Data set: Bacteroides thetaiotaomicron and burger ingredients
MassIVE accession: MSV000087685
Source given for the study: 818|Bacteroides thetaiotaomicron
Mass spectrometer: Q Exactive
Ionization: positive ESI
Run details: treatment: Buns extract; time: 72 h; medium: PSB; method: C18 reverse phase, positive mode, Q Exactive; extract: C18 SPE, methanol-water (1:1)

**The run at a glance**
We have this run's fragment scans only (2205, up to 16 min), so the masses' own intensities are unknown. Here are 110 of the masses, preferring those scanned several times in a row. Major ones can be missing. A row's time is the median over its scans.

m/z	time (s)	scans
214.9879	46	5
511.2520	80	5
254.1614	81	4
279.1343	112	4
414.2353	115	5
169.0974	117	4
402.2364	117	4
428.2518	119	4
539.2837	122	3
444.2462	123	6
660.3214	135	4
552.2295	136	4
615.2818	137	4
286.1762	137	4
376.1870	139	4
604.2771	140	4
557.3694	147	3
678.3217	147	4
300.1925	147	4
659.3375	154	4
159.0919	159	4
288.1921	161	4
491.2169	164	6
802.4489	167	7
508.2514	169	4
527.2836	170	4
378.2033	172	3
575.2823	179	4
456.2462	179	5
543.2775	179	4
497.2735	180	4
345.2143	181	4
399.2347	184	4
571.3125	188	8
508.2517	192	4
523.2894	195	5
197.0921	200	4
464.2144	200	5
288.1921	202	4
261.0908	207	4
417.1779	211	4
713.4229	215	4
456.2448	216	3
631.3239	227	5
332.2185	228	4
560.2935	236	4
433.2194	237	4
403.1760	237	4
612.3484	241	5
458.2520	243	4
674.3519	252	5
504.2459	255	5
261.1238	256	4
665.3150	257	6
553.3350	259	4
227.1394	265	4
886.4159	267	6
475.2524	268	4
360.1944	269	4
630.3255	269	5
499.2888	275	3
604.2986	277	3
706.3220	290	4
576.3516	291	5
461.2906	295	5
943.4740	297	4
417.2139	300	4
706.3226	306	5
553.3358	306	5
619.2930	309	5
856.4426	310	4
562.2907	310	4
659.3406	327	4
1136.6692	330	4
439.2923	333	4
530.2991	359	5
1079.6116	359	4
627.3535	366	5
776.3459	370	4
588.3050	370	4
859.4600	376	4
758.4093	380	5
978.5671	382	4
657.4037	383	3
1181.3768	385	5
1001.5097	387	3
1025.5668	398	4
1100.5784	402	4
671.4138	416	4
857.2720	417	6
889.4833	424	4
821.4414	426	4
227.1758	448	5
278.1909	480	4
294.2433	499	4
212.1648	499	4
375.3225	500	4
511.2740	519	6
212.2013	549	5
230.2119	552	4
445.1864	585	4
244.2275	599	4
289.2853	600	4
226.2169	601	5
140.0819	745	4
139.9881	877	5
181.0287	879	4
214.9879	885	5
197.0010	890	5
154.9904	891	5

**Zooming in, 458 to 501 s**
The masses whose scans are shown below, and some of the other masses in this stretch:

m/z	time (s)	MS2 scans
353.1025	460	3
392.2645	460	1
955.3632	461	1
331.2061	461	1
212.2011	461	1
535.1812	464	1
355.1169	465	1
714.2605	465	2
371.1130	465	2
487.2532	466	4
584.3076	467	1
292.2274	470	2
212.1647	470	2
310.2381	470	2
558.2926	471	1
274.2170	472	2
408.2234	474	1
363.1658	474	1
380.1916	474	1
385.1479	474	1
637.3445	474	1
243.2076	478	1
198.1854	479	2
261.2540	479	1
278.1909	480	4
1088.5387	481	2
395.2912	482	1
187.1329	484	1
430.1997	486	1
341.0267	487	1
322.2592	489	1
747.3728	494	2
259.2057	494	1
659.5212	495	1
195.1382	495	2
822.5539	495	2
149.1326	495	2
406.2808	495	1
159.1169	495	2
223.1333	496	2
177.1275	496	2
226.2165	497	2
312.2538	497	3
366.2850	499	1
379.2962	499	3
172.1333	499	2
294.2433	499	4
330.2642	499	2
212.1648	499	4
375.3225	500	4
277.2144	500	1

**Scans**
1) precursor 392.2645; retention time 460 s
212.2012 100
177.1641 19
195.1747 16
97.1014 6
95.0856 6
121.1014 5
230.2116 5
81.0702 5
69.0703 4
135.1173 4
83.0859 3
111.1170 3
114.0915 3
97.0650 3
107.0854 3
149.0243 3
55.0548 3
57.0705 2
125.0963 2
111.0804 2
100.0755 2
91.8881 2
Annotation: Likely formula C19H37NO7 ([M+H]+, ion C19H38NO7+). Class: Fatty Acyls.
Fragment ions:
69.0703 C5H9+
81.0702 C6H9+
95.0856 C7H11+
97.1014 C7H13+
121.1014 C9H13+
177.1641 C13H21+
195.1747 C13H23O+
212.2012 C13H26NO+
230.2116 C13H28NO2+

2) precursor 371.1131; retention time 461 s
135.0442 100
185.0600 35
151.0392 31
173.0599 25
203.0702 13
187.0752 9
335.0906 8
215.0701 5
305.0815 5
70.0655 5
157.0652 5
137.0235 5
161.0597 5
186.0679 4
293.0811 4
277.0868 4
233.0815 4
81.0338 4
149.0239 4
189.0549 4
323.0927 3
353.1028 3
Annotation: [M+H]+ of C20H18O7; a weak lead is Oc1c(C2OCC3C(c4ccc5c(c4)OCO5)OCC23)ccc2c1OCO2 or something close to it. Class: Furanoid lignans.
Fragment ions:
135.0442 C8H7O2+
137.0235 C7H5O3+
151.0392 C8H7O3+
157.0652 C11H9O+
161.0597 C10H9O2+
173.0599 C11H9O2+
185.0600 C12H9O2+
187.0752 C12H11O2+
203.0702 C12H11O3+
215.0701 C13H11O3+
233.0815 C13H13O4+
277.0868 C18H13O3+
293.0811 C18H13O4+
305.0815 C19H13O4+
335.0906 C20H15O5+

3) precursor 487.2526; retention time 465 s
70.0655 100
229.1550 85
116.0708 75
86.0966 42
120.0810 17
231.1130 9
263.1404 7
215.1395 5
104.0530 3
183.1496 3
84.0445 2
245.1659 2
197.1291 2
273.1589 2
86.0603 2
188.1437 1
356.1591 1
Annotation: Best ion formula, uncertain: C20H35N6O8+. The call may need more than this one scan.
Structure candidates for C20H34N6O8 [M+H]+, most likely first:
CC(NC(=O)C(N)CC(=O)O)C(=O)NCC(=O)N1CCCC1C(=O)NC(CCCCN)C(=O)O (in silico), p=0.12
none of these, p=0.88
Fragment ions:
70.0655 C4H8N+
86.0966 C5H12N+
116.0708 C5H10NO2+
120.0810 C8H10N+
215.1395 C10H19N2O3+
229.1550 C11H21N2O3+
231.1130 C13H15N2O2+
263.1404 C14H19N2O3+

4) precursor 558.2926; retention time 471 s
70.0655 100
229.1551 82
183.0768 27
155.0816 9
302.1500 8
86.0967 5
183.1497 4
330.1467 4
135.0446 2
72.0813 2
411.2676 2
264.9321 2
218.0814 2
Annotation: Likely formula C28H39N5O7 ([M+H]+, ion C28H40N5O7+).
Fragment ions:
70.0655 C4H8N+
86.0967 C5H12N+
155.0816 C7H11N2O2+
183.0768 C8H11N2O3+
183.1497 C10H19N2O+
229.1551 C11H21N2O3+
302.1500 C16H20N3O3+

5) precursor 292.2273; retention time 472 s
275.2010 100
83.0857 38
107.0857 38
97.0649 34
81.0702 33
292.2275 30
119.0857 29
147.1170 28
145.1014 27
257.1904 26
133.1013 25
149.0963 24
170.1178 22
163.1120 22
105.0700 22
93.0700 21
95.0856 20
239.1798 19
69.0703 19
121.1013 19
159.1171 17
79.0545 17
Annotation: Ion formula C18H30NO2+; adduct and structure open.
Fragment ions:
69.0703 C5H9+
79.0545 C6H7+
81.0702 C6H9+
83.0857 C6H11+
93.0700 C7H9+
95.0856 C7H11+
97.0649 C6H9O+
105.0700 C8H9+
107.0857 C8H11+
119.0857 C9H11+
121.1013 C9H13+
133.1013 C10H13+
145.1014 C11H13+
147.1170 C11H15+
149.0963 C10H13O+
159.1171 C12H15+
163.1120 C11H15O+
170.1178 C9H16NO2+
239.1798 C18H23+
257.1904 C18H25O+
275.2010 C18H27O2+
292.2275 C18H30NO2+ (precursor)

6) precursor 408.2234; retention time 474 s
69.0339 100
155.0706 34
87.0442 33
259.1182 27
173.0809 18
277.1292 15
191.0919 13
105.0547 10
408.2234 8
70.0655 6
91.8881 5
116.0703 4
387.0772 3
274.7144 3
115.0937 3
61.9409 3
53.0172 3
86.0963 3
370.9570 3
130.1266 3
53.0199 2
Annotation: Likely formula C18H30O9 ([M+NH4]+, ion C18H34NO9+). Class: Carboxylic acids and derivatives.
Structure candidates for C18H30O9 [M+NH4]+, most likely first:
CCOC(=O)CC(C)OC(=O)CC(C)OC(=O)CC(C)OC(=O)CC(C)O (in silico), p=0.21
none of these, p=0.79
Fragment ions:
69.0339 C4H5O+
87.0442 C4H7O2+
105.0547 C4H9O3+
155.0706 C8H11O3+
173.0809 C8H13O4+
191.0919 C8H15O5+
259.1182 C12H19O6+
277.1292 C12H21O7+
408.2234 C18H34NO9+ (precursor)

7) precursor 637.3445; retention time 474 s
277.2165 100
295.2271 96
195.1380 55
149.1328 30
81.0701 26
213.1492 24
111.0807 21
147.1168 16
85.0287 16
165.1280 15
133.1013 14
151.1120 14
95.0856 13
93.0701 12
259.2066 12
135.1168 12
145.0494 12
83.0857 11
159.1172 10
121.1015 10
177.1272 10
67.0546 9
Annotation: Ion formula C30H53O14+; adduct and structure open.
Fragment ions:
67.0546 C5H7+
81.0701 C6H9+
83.0857 C6H11+
85.0287 C4H5O2+
93.0701 C7H9+
95.0856 C7H11+
111.0807 C7H11O+
121.1015 C9H13+
133.1013 C10H13+
135.1168 C10H15+
145.0494 C6H9O4+
147.1168 C11H15+
149.1328 C11H17+
151.1120 C10H15O+
159.1172 C12H15+
165.1280 C11H17O+
177.1272 C12H17O+
195.1380 C12H19O2+
213.1492 C12H21O3+
259.2066 C18H27O+
277.2165 C18H29O2+
295.2271 C18H31O3+

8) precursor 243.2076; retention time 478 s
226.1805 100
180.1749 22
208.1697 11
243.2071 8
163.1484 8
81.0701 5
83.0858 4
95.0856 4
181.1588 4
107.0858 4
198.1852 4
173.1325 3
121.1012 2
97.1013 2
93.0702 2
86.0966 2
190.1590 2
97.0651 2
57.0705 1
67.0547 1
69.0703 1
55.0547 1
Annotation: Likely formula C13H26N2O2 ([M+H]+, ion C13H27N2O2+).
Structure candidates for C13H26N2O2 [M+H]+, most likely first:
tridecanediamide, NC(=O)CCCCCCCCCCCC(N)=O, p=0.39
none of these, p=0.61
Fragment ions:
81.0701 C6H9+
83.0858 C6H11+
163.1484 C12H19+
180.1749 C12H22N+
208.1697 C13H22NO+
226.1805 C13H24NO2+
243.2071 C13H27N2O2+ (precursor)

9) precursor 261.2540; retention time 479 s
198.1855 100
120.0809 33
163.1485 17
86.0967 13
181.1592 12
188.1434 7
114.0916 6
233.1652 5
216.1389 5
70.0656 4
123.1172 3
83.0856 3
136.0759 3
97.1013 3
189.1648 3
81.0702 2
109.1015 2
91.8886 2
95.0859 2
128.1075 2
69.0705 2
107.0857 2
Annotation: Best ion formula, uncertain: C14H33N2O2+.
Fragment ions:
86.0967 C5H12N+
114.0916 C6H12NO+
198.1855 C12H24NO+

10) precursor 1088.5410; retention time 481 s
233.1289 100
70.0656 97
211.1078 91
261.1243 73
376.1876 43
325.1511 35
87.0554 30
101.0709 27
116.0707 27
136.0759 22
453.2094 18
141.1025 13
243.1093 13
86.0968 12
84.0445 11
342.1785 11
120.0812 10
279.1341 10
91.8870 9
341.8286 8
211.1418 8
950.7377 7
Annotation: Best ion formula, uncertain: C53H74N11O14+.
Fragment ions:
70.0656 C4H8N+
84.0445 C4H6NO+
86.0968 C5H12N+
87.0554 C3H7N2O+
101.0709 C4H9N2O+
116.0707 C5H10NO2+
120.0812 C8H10N+
136.0759 C8H10NO+
141.1025 C7H13N2O+
211.1078 C10H15N2O3+
233.1289 C13H17N2O2+
243.1093 C9H15N4O4+
261.1243 C14H17N2O3+
279.1341 C14H19N2O4+

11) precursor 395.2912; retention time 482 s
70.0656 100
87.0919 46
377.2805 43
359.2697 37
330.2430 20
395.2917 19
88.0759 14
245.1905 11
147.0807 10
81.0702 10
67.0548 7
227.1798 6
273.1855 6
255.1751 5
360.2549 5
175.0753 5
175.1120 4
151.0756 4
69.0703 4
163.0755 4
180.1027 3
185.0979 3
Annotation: Likely formula C22H38N2O4 ([M+H]+, ion C22H39N2O4+).
Fragment ions:
67.0548 C5H7+
69.0703 C5H9+
70.0656 C4H8N+
81.0702 C6H9+
87.0919 C4H11N2+
88.0759 C4H10NO+
147.0807 C10H11O+
151.0756 C9H11O2+
175.0753 C11H11O2+
175.1120 C12H15O+
245.1905 C17H25O+
330.2430 C21H32NO2+
359.2697 C22H35N2O2+
360.2549 C22H34NO3+
377.2805 C22H37N2O3+
395.2917 C22H39N2O4+ (precursor)

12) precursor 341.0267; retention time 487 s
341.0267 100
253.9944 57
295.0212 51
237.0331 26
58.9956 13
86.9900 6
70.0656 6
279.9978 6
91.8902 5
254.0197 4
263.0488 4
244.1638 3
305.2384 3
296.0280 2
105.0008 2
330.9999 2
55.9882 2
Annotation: Likely formula C13H12N2O5S2 ([M+H]+, ion C13H13N2O5S2+).
Fragment ions:
58.9956 C2H3S+
70.0656 C4H8N+
86.9900 C3H3OS+
105.0008 C3H5O2S+
237.0331 C10H9N2O3S+
253.9944 C10H8NO3S2+
263.0488 C12H11N2O3S+
295.0212 C12H11N2O3S2+
341.0267 C13H13N2O5S2+ (precursor)

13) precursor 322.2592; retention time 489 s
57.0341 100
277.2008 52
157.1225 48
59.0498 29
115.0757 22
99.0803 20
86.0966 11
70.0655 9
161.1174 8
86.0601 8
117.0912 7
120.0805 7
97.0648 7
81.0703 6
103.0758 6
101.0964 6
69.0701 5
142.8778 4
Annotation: Best ion formula, uncertain: C16H36NO5+. This ion alone may not settle the call.
Fragment ions:
57.0341 C3H5O+
59.0498 C3H7O+
69.0701 C5H9+
70.0655 C4H8N+
81.0703 C6H9+
86.0601 C4H8NO+
86.0966 C5H12N+
97.0648 C6H9O+
99.0803 C6H11O+
101.0964 C6H13O+
103.0758 C5H11O2+
115.0757 C6H11O2+
117.0912 C6H13O2+
120.0805 C8H10N+
157.1225 C9H17O2+
161.1174 C8H17O3+
277.2008 C14H29O5+

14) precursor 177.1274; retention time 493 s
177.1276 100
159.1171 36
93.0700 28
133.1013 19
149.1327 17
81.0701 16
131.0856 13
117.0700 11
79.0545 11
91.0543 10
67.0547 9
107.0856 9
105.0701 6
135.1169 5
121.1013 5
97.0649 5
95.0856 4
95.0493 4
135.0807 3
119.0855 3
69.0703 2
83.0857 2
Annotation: Ion formula C12H17O+; adduct and structure open.
Fragment ions:
67.0547 C5H7+
69.0703 C5H9+
79.0545 C6H7+
81.0701 C6H9+
83.0857 C6H11+
91.0543 C7H7+
93.0700 C7H9+
95.0493 C6H7O+
95.0856 C7H11+
97.0649 C6H9O+
105.0701 C8H9+
107.0856 C8H11+
117.0700 C9H9+
119.0855 C9H11+
121.1013 C9H13+
131.0856 C10H11+
133.1013 C10H13+
135.0807 C9H11O+
135.1169 C10H15+
149.1327 C11H17+
159.1171 C12H15+
177.1276 C12H17O+ (precursor)

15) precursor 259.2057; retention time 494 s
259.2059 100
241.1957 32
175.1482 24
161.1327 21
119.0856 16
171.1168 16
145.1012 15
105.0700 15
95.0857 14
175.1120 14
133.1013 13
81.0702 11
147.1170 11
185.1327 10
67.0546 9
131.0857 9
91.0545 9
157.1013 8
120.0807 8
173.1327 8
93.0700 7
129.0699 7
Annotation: Formula only (level 4): ion C18H27O+; adduct uncertain.
Fragment ions:
67.0546 C5H7+
81.0702 C6H9+
91.0545 C7H7+
93.0700 C7H9+
95.0857 C7H11+
105.0700 C8H9+
119.0856 C9H11+
129.0699 C10H9+
131.0857 C10H11+
133.1013 C10H13+
145.1012 C11H13+
147.1170 C11H15+
157.1013 C12H13+
161.1327 C12H17+
171.1168 C13H15+
173.1327 C13H17+
175.1120 C12H15O+
175.1482 C13H19+
185.1327 C14H17+
241.1957 C18H25+
259.2059 C18H27O+ (precursor)

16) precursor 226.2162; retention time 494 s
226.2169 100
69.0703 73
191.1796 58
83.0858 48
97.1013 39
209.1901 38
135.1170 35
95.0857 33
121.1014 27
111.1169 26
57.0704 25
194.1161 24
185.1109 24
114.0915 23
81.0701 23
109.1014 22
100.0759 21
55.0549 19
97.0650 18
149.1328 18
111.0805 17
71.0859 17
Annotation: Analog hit: FA 18:1 amide | [M+H]+ | delta -56.0626 | -C4H8. (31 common, 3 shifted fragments) Ion C14H28NO+, neutral C14H27NO. Probably C4H8 fewer (shorter chain); the site is not known. The link is tentative.
Fragment ions:
55.0549 C4H7+
57.0704 C4H9+
69.0703 C5H9+
71.0859 C5H11+
81.0701 C6H9+
83.0858 C6H11+
95.0857 C7H11+
97.0650 C6H9O+
97.1013 C7H13+
100.0759 C5H10NO+
109.1014 C8H13+
111.0805 C7H11O+
111.1169 C8H15+
114.0915 C6H12NO+
121.1014 C9H13+
149.1328 C11H17+
191.1796 C14H23+
209.1901 C14H25O+
226.2169 C14H28NO+ (precursor)

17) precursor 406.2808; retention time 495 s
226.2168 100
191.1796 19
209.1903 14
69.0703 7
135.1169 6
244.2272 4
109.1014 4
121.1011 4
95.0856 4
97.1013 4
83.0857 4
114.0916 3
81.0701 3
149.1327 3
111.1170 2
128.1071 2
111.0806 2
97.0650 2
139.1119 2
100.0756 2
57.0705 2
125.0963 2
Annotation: Likely formula C20H39NO7 ([M+H]+, ion C20H40NO7+).
Fragment ions:
69.0703 C5H9+
95.0856 C7H11+
97.1013 C7H13+
109.1014 C8H13+
121.1011 C9H13+
135.1169 C10H15+
191.1796 C14H23+
209.1903 C14H25O+
226.2168 C14H28NO+
244.2272 C14H30NO2+

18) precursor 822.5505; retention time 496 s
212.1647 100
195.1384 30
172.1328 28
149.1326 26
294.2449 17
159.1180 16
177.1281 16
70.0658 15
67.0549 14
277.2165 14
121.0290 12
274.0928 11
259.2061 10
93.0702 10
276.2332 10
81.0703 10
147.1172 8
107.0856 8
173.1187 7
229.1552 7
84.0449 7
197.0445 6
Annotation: By mass alone: 149.1326 C11H17+, 147.1172 C11H15+, 107.0856 C8H11+, 93.0702 C7H9+, 84.0449 C4H6NO+, 81.0703 C6H9+, 70.0658 C4H8N+, 67.0549 C5H7+.

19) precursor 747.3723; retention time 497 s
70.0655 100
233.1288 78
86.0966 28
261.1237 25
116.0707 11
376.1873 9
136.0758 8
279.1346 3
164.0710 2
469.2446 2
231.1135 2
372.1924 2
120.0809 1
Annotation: Ion formula C39H51N6O9+; adduct and structure open.
Fragment ions:
70.0655 C4H8N+
86.0966 C5H12N+
116.0707 C5H10NO2+
136.0758 C8H10NO+
233.1288 C13H17N2O2+
261.1237 C14H17N2O3+
376.1873 C19H26N3O5+

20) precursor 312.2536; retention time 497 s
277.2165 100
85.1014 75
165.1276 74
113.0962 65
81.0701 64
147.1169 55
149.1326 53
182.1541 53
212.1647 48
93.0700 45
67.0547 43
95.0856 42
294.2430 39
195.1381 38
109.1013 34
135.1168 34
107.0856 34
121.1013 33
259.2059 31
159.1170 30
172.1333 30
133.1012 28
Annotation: Ion formula C18H34NO3+; adduct and structure open.
Fragment ions:
67.0547 C5H7+
81.0701 C6H9+
85.1014 C6H13+
93.0700 C7H9+
95.0856 C7H11+
107.0856 C8H11+
109.1013 C8H13+
113.0962 C7H13O+
121.1013 C9H13+
133.1012 C10H13+
135.1168 C10H15+
147.1169 C11H15+
149.1326 C11H17+
159.1170 C12H15+
165.1276 C11H17O+
172.1333 C9H18NO2+
182.1541 C11H20NO+
195.1381 C12H19O2+
212.1647 C12H22NO2+
259.2059 C18H27O+
277.2165 C18H29O2+
294.2430 C18H32NO2+

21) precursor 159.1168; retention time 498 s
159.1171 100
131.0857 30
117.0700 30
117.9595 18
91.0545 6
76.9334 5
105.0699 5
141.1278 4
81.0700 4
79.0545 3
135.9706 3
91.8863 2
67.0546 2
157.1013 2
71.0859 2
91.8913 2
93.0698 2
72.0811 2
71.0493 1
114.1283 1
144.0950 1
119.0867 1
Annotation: Ion formula C12H15+; adduct and structure open.
Fragment ions:
67.0546 C5H7+
71.0859 C5H11+
79.0545 C6H7+
81.0700 C6H9+
91.0545 C7H7+
93.0698 C7H9+
105.0699 C8H9+
117.0700 C9H9+
131.0857 C10H11+
159.1171 C12H15+ (precursor)

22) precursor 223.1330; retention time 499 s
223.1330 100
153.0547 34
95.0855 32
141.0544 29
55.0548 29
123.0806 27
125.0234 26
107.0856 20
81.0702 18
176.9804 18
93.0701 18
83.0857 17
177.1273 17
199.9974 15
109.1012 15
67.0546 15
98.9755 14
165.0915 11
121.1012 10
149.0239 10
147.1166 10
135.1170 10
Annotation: Mass differences fit CH2O2 to 177.1273. By mass alone: 165.0915 C10H13O2+, 153.0547 C8H9O3+, 147.1166 C11H15+, 135.1170 C10H15+, 125.0234 C6H5O3+, 123.0806 C8H11O+, 121.1012 C9H13+, 109.1012 C8H13+, 107.0856 C8H11+, 95.0855 C7H11+, 93.0701 C7H9+, 83.0857 C6H11+, 81.0702 C6H9+, 67.0546 C5H7+, 55.0548 C4H7+.

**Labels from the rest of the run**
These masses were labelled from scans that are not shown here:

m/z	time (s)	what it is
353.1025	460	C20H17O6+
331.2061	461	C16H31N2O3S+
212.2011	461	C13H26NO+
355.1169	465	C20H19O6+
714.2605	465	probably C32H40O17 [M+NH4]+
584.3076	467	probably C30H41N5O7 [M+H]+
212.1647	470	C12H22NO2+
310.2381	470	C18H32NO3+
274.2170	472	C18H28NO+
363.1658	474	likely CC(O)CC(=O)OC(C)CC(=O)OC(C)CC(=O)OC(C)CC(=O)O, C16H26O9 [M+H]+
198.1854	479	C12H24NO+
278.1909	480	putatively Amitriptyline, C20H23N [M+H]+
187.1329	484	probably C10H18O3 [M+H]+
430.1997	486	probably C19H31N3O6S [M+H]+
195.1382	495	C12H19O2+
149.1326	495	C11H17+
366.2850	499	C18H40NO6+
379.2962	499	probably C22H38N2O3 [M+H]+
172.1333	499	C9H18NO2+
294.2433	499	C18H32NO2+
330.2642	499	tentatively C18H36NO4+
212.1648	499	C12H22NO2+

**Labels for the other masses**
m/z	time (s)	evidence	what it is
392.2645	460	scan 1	probably C19H37NO7 [M+H]+
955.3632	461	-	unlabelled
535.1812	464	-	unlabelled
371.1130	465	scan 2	tentatively Oc1c(C2OCC3C(c4ccc5c(c4)OCO5)OCC23)ccc2c1OCO2 or an isomer, C20H18O7 [M+H]+
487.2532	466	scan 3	tentatively C20H35N6O8+
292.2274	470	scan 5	C18H30NO2+
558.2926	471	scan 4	probably C28H39N5O7 [M+H]+
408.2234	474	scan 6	probably C18H30O9 [M+NH4]+
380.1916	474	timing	probably [M+NH4]+ of the molecule that gives 363.1658 (C16H26O9)
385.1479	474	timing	probably [M+Na]+ of the molecule that gives 363.1658 (C16H26O9)
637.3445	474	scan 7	C30H53O14+
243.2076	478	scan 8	probably C13H26N2O2 [M+H]+
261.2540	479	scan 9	tentatively C14H33N2O2+
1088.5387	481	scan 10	tentatively C53H74N11O14+
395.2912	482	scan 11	probably C22H38N2O4 [M+H]+
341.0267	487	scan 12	probably C13H12N2O5S2 [M+H]+
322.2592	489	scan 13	tentatively C16H36NO5+
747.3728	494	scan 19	C39H51N6O9+
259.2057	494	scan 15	C18H27O+
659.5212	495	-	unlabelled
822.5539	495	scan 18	unlabelled
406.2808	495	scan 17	probably C20H39NO7 [M+H]+
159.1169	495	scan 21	C12H15+
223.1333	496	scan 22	unlabelled
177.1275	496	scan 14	C12H17O+
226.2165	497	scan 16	probably C14H27NO [M+H]+
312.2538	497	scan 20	C18H34NO3+
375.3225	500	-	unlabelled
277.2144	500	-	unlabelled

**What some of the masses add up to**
- At 474 s, 3 masses probably come from one molecule, likely CC(O)CC(=O)OC(C)CC(=O)OC(C)CC(=O)OC(C)CC(=O)O (C16H26O9): 363.1658 [M+H]+, 385.1479 [M+Na]+ and 380.1916 [M+NH4]+.